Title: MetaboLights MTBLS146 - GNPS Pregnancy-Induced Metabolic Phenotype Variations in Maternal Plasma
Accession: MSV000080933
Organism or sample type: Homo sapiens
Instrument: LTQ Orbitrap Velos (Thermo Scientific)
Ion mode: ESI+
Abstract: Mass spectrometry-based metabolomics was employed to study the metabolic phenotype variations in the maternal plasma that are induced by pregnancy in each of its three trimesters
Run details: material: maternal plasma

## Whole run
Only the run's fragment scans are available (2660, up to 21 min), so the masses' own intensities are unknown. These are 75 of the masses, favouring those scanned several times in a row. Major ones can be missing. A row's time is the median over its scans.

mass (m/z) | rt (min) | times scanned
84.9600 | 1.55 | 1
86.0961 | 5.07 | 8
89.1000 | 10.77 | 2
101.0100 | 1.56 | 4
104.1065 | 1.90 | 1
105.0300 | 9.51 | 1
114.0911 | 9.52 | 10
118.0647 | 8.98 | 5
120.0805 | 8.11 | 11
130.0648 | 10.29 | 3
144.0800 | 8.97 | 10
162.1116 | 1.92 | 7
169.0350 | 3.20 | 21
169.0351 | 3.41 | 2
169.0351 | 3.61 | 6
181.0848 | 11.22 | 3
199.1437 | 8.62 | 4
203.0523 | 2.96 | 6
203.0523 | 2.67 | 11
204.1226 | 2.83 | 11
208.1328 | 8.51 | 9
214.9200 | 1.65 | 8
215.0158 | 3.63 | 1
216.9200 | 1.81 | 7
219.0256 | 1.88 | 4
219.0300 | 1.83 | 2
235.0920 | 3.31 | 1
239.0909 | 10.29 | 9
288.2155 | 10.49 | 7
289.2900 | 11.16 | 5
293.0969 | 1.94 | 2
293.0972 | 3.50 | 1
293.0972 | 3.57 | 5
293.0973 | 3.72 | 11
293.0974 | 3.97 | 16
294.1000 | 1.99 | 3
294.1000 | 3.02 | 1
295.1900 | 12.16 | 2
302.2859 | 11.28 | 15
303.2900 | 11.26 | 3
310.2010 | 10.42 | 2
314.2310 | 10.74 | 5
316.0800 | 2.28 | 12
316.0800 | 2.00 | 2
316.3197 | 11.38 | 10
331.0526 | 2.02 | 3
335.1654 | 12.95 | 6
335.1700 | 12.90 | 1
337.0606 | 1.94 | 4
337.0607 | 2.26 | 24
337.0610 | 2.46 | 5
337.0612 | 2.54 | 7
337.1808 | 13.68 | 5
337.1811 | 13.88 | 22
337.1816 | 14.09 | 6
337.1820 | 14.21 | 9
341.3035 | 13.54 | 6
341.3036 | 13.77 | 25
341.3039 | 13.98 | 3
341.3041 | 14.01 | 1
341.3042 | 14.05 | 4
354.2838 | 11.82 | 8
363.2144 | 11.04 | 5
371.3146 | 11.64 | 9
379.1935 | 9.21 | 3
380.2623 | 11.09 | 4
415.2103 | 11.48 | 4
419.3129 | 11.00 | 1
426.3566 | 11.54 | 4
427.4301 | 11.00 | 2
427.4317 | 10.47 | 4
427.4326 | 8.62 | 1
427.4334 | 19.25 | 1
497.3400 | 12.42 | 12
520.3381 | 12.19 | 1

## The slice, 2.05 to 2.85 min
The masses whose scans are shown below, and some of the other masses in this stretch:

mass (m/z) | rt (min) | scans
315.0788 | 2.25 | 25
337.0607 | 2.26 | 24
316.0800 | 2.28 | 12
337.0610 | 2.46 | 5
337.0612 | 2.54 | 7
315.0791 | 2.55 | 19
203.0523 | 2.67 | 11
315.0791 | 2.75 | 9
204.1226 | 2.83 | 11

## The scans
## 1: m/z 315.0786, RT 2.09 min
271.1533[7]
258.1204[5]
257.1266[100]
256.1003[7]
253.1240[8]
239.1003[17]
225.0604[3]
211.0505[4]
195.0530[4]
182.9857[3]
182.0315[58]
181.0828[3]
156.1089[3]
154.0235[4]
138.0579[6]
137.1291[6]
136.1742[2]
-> Ion formula probably C10H16N2NaO8+. A better scan would help confirm this. Much of the strong signal is not assigned to this ion.

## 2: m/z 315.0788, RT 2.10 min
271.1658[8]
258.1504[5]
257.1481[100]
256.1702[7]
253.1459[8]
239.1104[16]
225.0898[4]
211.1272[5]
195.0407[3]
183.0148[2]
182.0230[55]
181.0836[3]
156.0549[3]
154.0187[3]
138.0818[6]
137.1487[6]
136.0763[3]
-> Ion formula probably C10H16N2NaO8+. A better scan would help confirm this. Much of the strong signal is not assigned to this ion.

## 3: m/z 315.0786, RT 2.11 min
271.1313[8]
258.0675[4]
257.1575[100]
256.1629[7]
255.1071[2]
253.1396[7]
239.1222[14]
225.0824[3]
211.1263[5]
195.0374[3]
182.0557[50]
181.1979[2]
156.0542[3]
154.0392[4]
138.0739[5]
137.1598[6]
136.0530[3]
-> Ion formula probably C10H16N2NaO8+. A better scan would help confirm this. Much of the strong signal is not assigned to this ion.

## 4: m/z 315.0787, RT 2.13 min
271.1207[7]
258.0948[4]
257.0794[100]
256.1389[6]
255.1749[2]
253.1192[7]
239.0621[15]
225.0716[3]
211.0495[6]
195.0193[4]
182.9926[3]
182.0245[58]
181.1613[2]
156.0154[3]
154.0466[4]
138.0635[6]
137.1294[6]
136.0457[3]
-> Likely EDTA, O=C(O)CN(CCN(CC(=O)O)CC(=O)O)CC(=O)O (C10H16N2O8, [M+Na]+). A better scan would help confirm this. Confidence 0.82.
Structure candidates for C10H16N2O8 [M+Na]+, most likely first:
  EDTA, O=C(O)CN(CCN(CC(=O)O)CC(=O)O)CC(=O)O (0.82)
  something else (0.18)
Annotated peaks:
  m/z 154.0466 C5H9NNaO3+
  m/z 239.0621 C8H12N2NaO5+ (loss of C2H4O3)
  m/z 257.0794 C10H13N2O6+

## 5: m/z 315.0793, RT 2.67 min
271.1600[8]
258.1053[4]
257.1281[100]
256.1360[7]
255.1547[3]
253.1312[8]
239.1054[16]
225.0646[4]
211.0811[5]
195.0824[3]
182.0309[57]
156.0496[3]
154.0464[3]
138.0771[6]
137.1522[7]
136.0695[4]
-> Ion formula probably C10H16N2NaO8+. A better scan would help confirm this. Much of the strong signal is not assigned to this ion.

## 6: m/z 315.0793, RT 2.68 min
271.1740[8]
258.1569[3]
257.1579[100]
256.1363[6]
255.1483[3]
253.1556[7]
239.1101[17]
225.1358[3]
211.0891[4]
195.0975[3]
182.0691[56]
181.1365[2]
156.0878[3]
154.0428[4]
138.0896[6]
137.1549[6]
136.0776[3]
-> The ion is C10H16N2NaO8+. A better scan would help confirm this. Much of the strong signal is not assigned to this ion.

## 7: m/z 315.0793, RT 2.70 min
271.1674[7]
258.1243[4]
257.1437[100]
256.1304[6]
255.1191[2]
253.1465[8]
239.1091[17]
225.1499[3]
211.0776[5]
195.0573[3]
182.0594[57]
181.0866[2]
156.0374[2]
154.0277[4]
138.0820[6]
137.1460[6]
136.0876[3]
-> Ion formula probably C10H16N2NaO8+. A better scan would help confirm this. Much of the strong signal is not assigned to this ion.

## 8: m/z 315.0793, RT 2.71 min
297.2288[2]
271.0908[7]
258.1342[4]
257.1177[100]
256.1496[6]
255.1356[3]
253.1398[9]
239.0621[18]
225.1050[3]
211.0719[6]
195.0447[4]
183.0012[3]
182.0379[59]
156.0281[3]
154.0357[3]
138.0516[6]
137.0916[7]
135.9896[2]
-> Ion formula probably C10H16N2NaO8+. A better scan would help confirm this. Much of the strong signal is not assigned to this ion.

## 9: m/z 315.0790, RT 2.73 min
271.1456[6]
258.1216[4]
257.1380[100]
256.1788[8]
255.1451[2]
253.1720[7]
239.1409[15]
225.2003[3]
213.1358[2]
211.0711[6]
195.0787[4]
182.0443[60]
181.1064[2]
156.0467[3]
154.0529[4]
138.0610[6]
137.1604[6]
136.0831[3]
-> The ion is C10H16N2NaO8+. A better scan would help confirm this. Much of the strong signal is not assigned to this ion.

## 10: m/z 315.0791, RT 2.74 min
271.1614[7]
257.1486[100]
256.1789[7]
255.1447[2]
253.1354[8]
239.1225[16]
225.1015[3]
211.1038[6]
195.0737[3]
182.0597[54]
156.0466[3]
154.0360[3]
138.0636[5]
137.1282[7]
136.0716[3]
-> Ion formula probably C10H16N2NaO8+. A better scan would help confirm this. Much of the strong signal is not assigned to this ion.

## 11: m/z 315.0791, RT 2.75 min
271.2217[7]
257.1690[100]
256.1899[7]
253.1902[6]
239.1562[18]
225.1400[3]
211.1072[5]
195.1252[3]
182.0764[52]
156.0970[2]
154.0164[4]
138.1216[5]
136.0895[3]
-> Ion formula probably C10H16N2NaO8+. A better scan would help confirm this. Much of the strong signal is not assigned to this ion.

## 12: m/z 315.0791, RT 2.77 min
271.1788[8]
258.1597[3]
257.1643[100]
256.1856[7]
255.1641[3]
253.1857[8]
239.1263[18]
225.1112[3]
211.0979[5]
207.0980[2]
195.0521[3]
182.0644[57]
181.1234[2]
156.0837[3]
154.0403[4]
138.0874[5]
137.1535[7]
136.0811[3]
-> Ion formula probably C10H16N2NaO8+. A better scan would help confirm this. Much of the strong signal is not assigned to this ion.

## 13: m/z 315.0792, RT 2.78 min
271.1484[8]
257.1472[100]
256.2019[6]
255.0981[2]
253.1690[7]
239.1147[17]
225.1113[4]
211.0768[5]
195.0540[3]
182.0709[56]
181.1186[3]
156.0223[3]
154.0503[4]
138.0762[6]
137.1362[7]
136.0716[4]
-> The ion is C10H16N2NaO8+. A better scan would help confirm this. Much of the strong signal is not assigned to this ion.

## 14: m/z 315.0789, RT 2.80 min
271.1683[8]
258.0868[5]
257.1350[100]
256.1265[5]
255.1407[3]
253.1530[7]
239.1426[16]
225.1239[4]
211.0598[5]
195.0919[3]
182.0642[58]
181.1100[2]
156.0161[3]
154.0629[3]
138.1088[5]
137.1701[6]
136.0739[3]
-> Ion formula probably C10H16N2NaO8+. A better scan would help confirm this. Much of the strong signal is not assigned to this ion.

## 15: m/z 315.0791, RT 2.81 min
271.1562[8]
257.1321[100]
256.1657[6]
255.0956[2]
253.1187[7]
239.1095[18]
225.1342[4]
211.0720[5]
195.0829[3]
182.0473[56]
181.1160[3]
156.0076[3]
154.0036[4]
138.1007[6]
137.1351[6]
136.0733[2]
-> The ion is C10H16N2NaO8+. A better scan would help confirm this. Much of the strong signal is not assigned to this ion.

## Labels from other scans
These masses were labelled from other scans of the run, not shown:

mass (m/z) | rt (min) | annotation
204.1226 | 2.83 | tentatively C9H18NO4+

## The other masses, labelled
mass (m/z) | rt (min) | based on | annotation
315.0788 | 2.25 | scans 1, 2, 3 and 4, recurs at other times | likely EDTA, C10H16N2O8 [M+Na]+, usually a lab contaminant (perhaps background, or a peak's tail)
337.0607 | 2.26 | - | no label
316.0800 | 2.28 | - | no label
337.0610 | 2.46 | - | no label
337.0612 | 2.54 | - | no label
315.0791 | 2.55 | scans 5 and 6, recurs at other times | tentatively C10H16N2NaO8+ (the spectrum may be mixed) (perhaps background, or a peak's tail)
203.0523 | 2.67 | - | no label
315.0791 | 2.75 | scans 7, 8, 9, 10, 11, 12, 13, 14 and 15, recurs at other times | tentatively C10H16N2NaO8+ (the spectrum may be mixed) (perhaps background, or a peak's tail)